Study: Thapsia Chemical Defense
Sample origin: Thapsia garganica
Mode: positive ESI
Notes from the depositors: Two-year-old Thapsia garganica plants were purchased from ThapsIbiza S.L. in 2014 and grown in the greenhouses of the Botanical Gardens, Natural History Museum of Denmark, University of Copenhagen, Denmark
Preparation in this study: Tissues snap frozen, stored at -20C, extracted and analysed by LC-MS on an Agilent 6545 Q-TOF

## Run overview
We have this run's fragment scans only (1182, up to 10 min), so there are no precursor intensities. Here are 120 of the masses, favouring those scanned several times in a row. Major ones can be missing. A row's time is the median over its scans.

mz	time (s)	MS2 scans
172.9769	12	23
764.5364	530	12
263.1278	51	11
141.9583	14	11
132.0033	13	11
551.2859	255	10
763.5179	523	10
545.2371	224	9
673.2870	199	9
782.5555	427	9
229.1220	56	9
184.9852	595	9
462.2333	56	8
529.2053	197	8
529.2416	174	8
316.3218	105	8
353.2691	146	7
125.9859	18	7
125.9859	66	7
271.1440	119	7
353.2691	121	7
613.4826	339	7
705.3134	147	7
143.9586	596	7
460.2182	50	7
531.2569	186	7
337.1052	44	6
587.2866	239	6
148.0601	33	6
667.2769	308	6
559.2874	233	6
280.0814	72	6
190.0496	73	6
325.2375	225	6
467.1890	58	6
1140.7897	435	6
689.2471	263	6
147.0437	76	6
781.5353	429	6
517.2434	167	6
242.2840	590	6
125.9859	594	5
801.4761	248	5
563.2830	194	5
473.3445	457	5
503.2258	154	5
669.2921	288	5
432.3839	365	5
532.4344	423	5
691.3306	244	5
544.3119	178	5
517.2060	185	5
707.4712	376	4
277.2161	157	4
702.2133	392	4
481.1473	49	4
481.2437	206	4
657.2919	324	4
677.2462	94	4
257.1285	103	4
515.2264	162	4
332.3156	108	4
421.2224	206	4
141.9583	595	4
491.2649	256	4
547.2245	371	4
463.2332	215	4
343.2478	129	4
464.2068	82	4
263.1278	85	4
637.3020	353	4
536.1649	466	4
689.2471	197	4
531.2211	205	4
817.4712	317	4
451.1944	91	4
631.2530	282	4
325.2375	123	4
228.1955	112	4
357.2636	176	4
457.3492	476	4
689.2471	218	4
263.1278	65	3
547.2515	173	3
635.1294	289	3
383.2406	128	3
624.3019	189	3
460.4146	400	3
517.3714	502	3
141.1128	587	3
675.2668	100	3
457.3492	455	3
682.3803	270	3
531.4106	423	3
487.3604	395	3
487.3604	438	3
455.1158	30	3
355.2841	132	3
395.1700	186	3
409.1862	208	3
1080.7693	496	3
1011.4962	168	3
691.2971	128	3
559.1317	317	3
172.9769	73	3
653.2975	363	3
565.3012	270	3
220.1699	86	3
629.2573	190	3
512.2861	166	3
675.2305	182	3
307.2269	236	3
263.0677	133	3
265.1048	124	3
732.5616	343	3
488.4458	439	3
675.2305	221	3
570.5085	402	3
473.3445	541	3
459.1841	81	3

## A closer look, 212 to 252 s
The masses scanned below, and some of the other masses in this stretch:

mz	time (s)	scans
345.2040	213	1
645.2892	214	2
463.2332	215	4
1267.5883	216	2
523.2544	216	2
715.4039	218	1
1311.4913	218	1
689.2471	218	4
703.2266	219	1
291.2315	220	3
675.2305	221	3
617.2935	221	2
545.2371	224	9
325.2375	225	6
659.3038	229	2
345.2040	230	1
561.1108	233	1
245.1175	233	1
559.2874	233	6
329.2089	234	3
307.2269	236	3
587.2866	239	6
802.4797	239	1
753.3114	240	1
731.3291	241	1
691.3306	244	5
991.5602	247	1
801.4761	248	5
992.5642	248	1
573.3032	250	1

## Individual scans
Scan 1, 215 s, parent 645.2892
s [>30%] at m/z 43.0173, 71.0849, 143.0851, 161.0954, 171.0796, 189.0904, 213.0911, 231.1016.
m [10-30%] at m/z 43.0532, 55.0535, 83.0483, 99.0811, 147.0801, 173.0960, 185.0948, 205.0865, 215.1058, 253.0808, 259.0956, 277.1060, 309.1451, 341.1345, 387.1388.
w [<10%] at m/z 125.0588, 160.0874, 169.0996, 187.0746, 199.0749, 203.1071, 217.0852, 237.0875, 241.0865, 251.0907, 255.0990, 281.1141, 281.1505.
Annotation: Tentatively thapsigargicin, CC=C(C)C(=O)OC1C(C)=C2C(C1OC(=O)CCCCC)C(C)(OC(C)=O)CC(OC(=O)CCC)C1(O)C2OC(=O)C1(C)O or a related isomer (C32H46O12, [M+Na]+). Another ion of the same compound would help confirm this.
Peak formulas, by exact mass:
- 387.1388: C19H24NaO7+
- 277.1060: C15H17O5+
- 259.0956: C15H15O4+
- 253.0808: C14H14NaO3+
- 251.0907: C13H15O5+
- 241.0865: C15H13O3+
- 237.0875: C14H14NaO2+
- 231.1016: C14H15O3+
- 217.0852: C13H13O3+
- 215.1058: C14H15O2+
- 213.0911: C14H13O2+
- 205.0865: C12H13O3+
- 203.1071: C13H15O2+
- 199.0749: C13H11O2+
- 189.0904: C12H13O2+
- 187.0746: C12H11O2+
- 185.0948: C13H13O+
- 173.0960: C12H13O+
- 171.0796: C12H11O+
- 169.0996: C13H13+
- 161.0954: C11H13O+
- 147.0801: C10H11O+
- 143.0851: C11H11+
- 125.0588: C7H9O2+
- 99.0811: C6H11O+
- 83.0483: C5H7O+
- 71.0849: C5H11+
- 55.0535: C4H7+
- 43.0532: C3H7+
- 43.0173: C2H3O+

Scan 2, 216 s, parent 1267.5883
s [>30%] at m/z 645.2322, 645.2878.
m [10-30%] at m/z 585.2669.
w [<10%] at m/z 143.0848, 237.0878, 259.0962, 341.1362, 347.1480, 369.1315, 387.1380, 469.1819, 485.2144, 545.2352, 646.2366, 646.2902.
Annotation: Appears at about the same time as scan 1, and the two masses fit one molecule, C32H46O12, as [M+Na]+ there and [2M+Na]+ here. So this ion is probably C64H92NaO24+.

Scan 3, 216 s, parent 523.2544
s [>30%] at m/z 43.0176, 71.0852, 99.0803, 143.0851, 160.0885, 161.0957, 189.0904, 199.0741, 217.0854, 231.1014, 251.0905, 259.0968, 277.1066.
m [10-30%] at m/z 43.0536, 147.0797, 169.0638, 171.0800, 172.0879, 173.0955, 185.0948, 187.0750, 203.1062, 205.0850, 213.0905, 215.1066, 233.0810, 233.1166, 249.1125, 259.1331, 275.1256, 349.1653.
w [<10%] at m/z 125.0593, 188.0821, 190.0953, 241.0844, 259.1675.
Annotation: Ion C27H39O10+, likely [M+H]+ of C27H38O10; structure open.
Peak formulas, by exact mass:
- 349.1653: C19H25O6+
- 277.1066: C15H17O5+
- 275.1256: C16H19O4+
- 259.1675: C17H23O2+
- 259.1331: C16H19O3+
- 259.0968: C15H15O4+
- 251.0905: C13H15O5+
- 249.1125: C14H17O4+
- 241.0844: C15H13O3+
- 233.1166: C14H17O3+
- 233.0810: C13H13O4+
- 231.1014: C14H15O3+
- 217.0854: C13H13O3+
- 215.1066: C14H15O2+
- 213.0905: C14H13O2+
- 205.0850: C12H13O3+
- 203.1062: C13H15O2+
- 199.0741: C13H11O2+
- 189.0904: C12H13O2+
- 187.0750: C12H11O2+
- 185.0948: C13H13O+
- 173.0955: C12H13O+
- 172.0879: C12H12O+•
- 171.0800: C12H11O+
- 169.0638: C12H9O+
- 161.0957: C11H13O+
- 160.0885: C11H12O+•
- 147.0797: C10H11O+
- 143.0851: C11H11+
- 125.0593: C7H9O2+
- 99.0803: C6H11O+
- 71.0852: C5H11+
- 43.0536: C3H7+
- 43.0176: C2H3O+

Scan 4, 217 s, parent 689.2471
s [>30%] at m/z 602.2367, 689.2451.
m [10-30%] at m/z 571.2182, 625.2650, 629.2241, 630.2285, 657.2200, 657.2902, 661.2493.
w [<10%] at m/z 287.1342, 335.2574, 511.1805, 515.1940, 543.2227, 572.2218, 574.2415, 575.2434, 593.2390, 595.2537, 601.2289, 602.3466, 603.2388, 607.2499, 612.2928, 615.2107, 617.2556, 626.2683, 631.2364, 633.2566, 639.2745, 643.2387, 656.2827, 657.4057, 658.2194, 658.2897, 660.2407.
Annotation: Mass differences fit CO to 661.2493, CH4O to 657.2200, C2H4O2 to 629.2241. Candidate ion formulas, none certain: C38H38N2NaO9+ 0.25; C31H45O15S+ 0.08.

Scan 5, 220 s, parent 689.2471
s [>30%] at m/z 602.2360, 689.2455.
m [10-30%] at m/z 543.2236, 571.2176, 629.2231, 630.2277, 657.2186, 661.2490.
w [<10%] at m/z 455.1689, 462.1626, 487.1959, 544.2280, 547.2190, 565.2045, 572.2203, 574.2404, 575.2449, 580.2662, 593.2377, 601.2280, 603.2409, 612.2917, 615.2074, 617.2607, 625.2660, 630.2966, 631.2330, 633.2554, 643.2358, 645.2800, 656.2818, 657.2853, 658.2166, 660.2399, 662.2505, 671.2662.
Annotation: Mass differences fit CO to 661.2490, CH4O to 657.2186, CH2O2 to 643.2358, C2H4O2 to 629.2231. Candidate ion formulas, none certain: C34H41O15+ 0.19.

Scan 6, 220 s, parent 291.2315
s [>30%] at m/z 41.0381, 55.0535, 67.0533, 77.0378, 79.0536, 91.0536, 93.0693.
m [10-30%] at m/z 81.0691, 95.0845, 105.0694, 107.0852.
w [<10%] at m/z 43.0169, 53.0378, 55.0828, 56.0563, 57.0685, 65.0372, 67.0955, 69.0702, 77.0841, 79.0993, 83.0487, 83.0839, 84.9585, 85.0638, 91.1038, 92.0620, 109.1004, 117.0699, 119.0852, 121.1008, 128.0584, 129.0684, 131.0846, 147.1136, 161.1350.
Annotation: Ion C19H31O2+, likely [M+H]+ of C19H30O2; structure open.
Peak formulas, by exact mass:
- 131.0846: C10H11+
- 109.1004: C8H13+
- 107.0852: C8H11+
- 105.0694: C8H9+
- 95.0845: C7H11+
- 93.0693: C7H9+
- 91.0536: C7H7+
- 83.0487: C5H7O+
- 81.0691: C6H9+
- 79.0536: C6H7+
- 77.0378: C6H5+
- 69.0702: C5H9+
- 67.0533: C5H7+
- 55.0535: C4H7+
- 43.0169: C2H3O+
- 41.0381: C3H5+

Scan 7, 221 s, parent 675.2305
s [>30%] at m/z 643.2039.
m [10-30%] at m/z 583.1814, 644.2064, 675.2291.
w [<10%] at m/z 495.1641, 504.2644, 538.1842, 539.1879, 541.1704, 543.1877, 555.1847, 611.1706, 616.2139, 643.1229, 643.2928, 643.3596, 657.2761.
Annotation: Mass differences fit CH4O to 643.2039. Candidate ion formulas, none certain: C33H39O15+ 0.40.

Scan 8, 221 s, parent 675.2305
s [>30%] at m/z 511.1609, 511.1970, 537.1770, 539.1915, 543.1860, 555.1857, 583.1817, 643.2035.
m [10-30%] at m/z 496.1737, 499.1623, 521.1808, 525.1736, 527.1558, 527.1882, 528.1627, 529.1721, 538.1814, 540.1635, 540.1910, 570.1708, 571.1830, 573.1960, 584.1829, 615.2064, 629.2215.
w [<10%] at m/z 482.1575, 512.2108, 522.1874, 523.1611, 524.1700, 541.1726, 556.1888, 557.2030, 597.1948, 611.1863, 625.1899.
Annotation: Mass differences fit CH4O to 643.2035, C2H4O2 to 615.2064, C5H8O4 to 543.1860, C6H10O4 to 529.1721. Candidate ion formulas, none certain: C33H39O15+ 0.65. If right, neutral C33H38O15, [M+H]+. If C33H39O15+: assigned ions: 643.2035 C32H35O14+, 629.2215 C32H37O13+, 625.1899 C32H33O13+, 615.2064 C31H35O13+, 597.1948 C31H33O12+, 583.1817 C30H31O12+, 573.1960 C29H33O12+, 557.2030 C29H33O11+, 555.1857 C29H31O11+, 543.1860 C28H31O11+, 529.1721 C27H29O11+, 527.1882 C28H31O10+, 527.1558 C27H27O11+, 525.1736 C28H29O10+, 499.1623 C19H31O15+.

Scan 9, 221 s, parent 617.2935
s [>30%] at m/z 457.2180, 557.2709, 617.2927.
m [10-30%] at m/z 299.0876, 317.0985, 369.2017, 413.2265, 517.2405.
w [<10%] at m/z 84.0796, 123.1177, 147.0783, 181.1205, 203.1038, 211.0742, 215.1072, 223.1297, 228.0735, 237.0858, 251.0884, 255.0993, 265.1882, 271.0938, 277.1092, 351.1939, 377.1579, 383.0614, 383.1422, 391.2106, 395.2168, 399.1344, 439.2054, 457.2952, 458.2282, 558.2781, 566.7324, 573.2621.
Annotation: Ion C31H46NaO11+, likely [M+Na]+ of C31H46O11; structure open.
Candidates for C31H46O11 [M+Na]+, with the chance of each:
- CC=C(C)C(=O)OC1C(C)=C2C(C1OC(=O)CCCCC(C)CC)C(C)(OC(C)=O)CC(O)C1(O)C2OC(=O)C1(C)O (in silico) 6%
- CCC(C)CCCCC(=O)OC1C(O)C(C)=C2C1C(C)(OC(C)=O)CC(OC(=O)C=C(C)C)C1(O)C2OC(=O)C1(C)O (in silico) 5%
- not listed 89%
Peak formulas, by exact mass:
- 617.2927: precursor
- 573.2621: C29H42NaO10+ (C2H4O lost)
- 557.2709: C29H42NaO9+ (C2H4O2 lost)
- 457.2952: C28H41O5+
- 439.2054: C24H32NaO6+
- 413.2265: C23H34NaO5+
- 395.2168: C23H32NaO4+
- 383.1422: C20H24NaO6+
- 383.0614: C16H15O11+
- 369.2017: C21H30NaO4+
- 299.0876: C15H16NaO5+
- 251.0884: C11H16NaO5+
- 223.1297: C11H20NaO3+
- 215.1072: C14H15O2+
- 211.0742: C14H11O2+
- 203.1038: C11H16NaO2+
- 181.1205: C11H17O2+
- 147.0783: C8H12NaO+

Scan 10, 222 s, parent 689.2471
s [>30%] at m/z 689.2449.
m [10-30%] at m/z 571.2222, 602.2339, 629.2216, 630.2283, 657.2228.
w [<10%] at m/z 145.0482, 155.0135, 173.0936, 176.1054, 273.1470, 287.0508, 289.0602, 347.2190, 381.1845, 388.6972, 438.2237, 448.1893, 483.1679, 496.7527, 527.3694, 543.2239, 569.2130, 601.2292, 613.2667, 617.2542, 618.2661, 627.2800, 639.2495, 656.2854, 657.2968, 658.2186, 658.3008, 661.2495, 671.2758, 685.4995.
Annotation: Mass differences fit CO to 661.2495, C2H4O2 to 629.2216. Candidate ion formulas, none certain: C38H38N2NaO9+ 0.37.

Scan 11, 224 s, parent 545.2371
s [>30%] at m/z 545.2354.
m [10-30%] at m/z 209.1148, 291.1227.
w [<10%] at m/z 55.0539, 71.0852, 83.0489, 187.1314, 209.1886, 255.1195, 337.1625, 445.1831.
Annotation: Likely Neohelmanthicin C, CC=C(C)C(=O)OC(c1cc(OC)c2c(c1)OCO2)C(C)OC(=O)C(C)(O)C(C)OC(=O)CCCCC (C27H38O10, [M+Na]+).
Candidates for C27H38O10 [M+Na]+, with the chance of each:
- Neohelmanthicin C, CC=C(C)C(=O)OC(c1cc(OC)c2c(c1)OCO2)C(C)OC(=O)C(C)(O)C(C)OC(=O)CCCCC 73%
- not listed 27%
Peak formulas, by exact mass:
- 545.2354: precursor
- 291.1227: C16H19O5+
- 255.1195: C11H20NaO5+
- 83.0489: C5H7O+

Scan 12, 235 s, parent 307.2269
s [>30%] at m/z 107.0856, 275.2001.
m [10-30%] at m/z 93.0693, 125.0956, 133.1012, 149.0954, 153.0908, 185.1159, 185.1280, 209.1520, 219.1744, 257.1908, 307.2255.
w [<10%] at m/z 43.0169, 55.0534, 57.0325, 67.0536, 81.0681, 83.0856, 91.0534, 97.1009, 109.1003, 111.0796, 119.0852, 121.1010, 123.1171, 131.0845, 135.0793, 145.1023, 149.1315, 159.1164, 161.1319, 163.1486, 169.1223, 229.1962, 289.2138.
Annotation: A weak lead: FA 18:4;O methyl ester, C19H30O3, [M+H]+.
Peak formulas, by exact mass:
- 307.2255: precursor
- 289.2138: C19H29O2+ (H2O lost)
- 275.2001: C18H27O2+ (CH4O lost)
- 257.1908: C18H25O+
- 219.1744: C15H23O+ (C4H8O2 lost)
- 209.1520: C13H21O2+ (C6H10O lost)
- 185.1159: C10H17O3+
- 169.1223: C10H17O2+
- 161.1319: C12H17+
- 159.1164: C12H15+
- 153.0908: C9H13O2+
- 149.1315: C11H17+
- 149.0954: C10H13O+
- 135.0793: C9H11O+
- 133.1012: C10H13+
- 131.0845: C10H11+
- 125.0956: C8H13O+
- 123.1171: C9H15+
- 121.1010: C9H13+
- 119.0852: C9H11+
- 111.0796: C7H11O+
- 107.0856: C8H11+
- 97.1009: C7H13+
- 93.0693: C7H9+
- 91.0534: C7H7+
- 83.0856: C6H11+
- 67.0536: C5H7+
- 57.0325: C3H5O+
- 43.0169: C2H3O+

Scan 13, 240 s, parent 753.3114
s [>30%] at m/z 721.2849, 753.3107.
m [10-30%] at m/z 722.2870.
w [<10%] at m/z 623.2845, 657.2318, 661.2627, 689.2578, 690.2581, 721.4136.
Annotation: Ion C39H46N4NaO10+, likely [M+Na]+ of C39H46N4O10; structure open. Another ion of the same compound would help confirm this.
Peak formulas, by exact mass:
- 753.3107: precursor
- 721.2849: C38H42N4NaO9+ (CH4O lost)

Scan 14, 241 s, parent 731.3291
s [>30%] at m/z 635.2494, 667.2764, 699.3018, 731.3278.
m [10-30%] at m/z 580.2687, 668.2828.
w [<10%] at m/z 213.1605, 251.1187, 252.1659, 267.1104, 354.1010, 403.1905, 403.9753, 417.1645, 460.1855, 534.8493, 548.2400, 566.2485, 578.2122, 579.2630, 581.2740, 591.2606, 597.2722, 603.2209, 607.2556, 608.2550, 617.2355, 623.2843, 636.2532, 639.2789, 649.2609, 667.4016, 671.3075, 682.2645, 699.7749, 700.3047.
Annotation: Appears at about the same time as scan 13, and together they fit one molecule, C39H46N4O10, as [M+Na]+ there and [M+H]+ here. The ion is then C39H47N4O10+.
Peak formulas, by exact mass:
- 731.3278: precursor
- 699.3018: C38H43N4O9+ (CH4O lost)
- 667.2764: C37H39N4O8+
- 649.2609: C37H37N4O7+
- 639.2789: C36H39N4O7+ (C3H8O3 lost)
- 635.2494: C36H35N4O7+
- 603.2209: C34H35O10+
- 580.2687: C36H38NO6+

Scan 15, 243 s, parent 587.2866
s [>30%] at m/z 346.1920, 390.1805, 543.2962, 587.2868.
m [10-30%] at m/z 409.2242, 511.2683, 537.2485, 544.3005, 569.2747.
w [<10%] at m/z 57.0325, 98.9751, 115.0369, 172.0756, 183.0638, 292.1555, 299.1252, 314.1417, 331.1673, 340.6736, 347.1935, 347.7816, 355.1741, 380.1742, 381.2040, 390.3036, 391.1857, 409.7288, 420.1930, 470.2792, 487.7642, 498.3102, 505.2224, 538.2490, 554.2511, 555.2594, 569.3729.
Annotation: Ion C33H39N4O6+, likely [M+H]+ of C33H38N4O6; structure open.
Peak formulas, by exact mass:
- 587.2868: precursor
- 569.2747: C33H37N4O5+ (H2O lost)
- 555.2594: C32H35N4O5+ (CH4O lost)
- 543.2962: C32H39N4O4+ (CO2 lost)
- 537.2485: C32H33N4O4+
- 511.2683: C31H35N4O3+ (C2H4O3 lost)
- 505.2224: C31H29N4O3+
- 470.2792: C30H36N3O2+
- 390.1805: C23H24N3O3+
- 355.1741: C19H23N4O3+
- 331.1673: C23H23O2+
- 57.0325: C3H5O+

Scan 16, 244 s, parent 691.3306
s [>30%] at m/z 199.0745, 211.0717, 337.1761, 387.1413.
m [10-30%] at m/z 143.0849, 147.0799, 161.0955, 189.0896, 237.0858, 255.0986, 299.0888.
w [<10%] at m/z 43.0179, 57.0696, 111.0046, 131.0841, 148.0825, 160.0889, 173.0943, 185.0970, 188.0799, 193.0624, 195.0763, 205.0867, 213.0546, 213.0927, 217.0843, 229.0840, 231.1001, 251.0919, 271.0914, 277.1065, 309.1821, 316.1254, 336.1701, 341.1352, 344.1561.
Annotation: Low-mass fragments fit 143.0849 C11H11+, 43.0179 C2H3O+.

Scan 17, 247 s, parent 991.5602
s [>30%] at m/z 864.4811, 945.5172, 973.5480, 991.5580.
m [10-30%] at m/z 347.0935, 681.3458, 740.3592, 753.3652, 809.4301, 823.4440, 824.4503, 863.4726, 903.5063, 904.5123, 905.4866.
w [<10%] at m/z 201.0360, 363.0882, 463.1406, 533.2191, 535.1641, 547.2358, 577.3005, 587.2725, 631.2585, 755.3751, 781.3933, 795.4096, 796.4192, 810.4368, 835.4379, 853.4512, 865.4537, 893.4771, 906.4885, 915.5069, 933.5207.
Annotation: Mass differences fit H2O to 973.5480, C2H6O to 945.5172.

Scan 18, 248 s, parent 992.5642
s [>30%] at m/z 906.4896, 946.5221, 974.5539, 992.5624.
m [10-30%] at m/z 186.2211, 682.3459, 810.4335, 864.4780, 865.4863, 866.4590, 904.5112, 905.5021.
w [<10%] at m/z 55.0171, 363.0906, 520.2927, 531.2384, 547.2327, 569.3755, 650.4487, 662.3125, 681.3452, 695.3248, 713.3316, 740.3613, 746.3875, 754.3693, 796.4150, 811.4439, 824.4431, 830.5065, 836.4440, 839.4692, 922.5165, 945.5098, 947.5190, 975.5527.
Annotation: Mass differences fit H2O to 974.5539, C2H6O to 946.5221. Low-mass fragments fit 55.0171 C3H3O+.

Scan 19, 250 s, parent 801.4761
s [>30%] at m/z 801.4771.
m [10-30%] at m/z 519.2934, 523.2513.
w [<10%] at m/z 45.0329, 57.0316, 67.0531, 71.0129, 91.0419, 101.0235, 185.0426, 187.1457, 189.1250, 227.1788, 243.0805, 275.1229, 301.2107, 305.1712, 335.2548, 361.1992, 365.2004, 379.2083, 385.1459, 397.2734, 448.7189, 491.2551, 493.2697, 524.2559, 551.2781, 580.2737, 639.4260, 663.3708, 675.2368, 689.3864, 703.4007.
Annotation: Best ion formula, uncertain: C43H70NaO12+.
Peak formulas, by exact mass:
- 801.4771: precursor
- 551.2781: C27H44NaO10+
- 275.1229: C14H20NaO4+
- 227.1788: C17H23+
- 189.1250: C11H18NaO+
- 71.0129: C3H3O2+
- 67.0531: C5H7+

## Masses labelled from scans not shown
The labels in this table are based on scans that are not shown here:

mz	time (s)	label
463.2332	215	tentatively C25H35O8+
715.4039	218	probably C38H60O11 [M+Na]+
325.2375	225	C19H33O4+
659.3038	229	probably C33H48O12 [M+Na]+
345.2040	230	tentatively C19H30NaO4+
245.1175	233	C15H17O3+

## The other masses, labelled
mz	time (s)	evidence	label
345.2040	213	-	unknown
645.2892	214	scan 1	tentatively thapsigargicin or an isomer, C32H46O12 [M+Na]+
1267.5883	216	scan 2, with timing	probably [2M+Na]+ of the molecule that gives 645.2892 (tentatively thapsigargicin or an isomer)
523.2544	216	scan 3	probably C27H38O10 [M+H]+
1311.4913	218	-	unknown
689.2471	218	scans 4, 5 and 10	unknown
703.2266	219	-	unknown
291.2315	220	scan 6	probably C19H30O2 [M+H]+
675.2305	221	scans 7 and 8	unknown
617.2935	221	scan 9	probably C31H46O11 [M+Na]+
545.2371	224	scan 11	likely Neohelmanthicin C, C27H38O10 [M+Na]+
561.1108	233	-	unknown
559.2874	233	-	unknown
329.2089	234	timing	probably [M+Na]+ of the molecule that gives 307.2269 (tentatively FA 18:4;O methyl ester)
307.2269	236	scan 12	tentatively FA 18:4;O methyl ester, C19H30O3 [M+H]+
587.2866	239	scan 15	probably C33H38N4O6 [M+H]+
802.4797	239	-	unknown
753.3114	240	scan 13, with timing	probably [M+Na]+ of the molecule that gives 731.3291 (C39H46N4O10)
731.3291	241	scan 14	probably C39H46N4O10 [M+H]+
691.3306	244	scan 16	unknown
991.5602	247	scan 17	unknown
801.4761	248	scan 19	tentatively C43H70NaO12+
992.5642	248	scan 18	unknown
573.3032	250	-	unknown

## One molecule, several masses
- At 214 s, 2 masses probably come from one molecule, tentatively thapsigargicin or an isomer (C32H46O12): 645.2892 [M+Na]+ and 1267.5883 [2M+Na]+.
- At 236 s, 2 masses probably come from one molecule, tentatively FA 18:4;O methyl ester (C19H30O3): 307.2269 [M+H]+ and 329.2089 [M+Na]+.
- At 241 s, 2 masses probably come from one molecule, C39H46N4O10: 731.3291 [M+H]+ and 753.3114 [M+Na]+.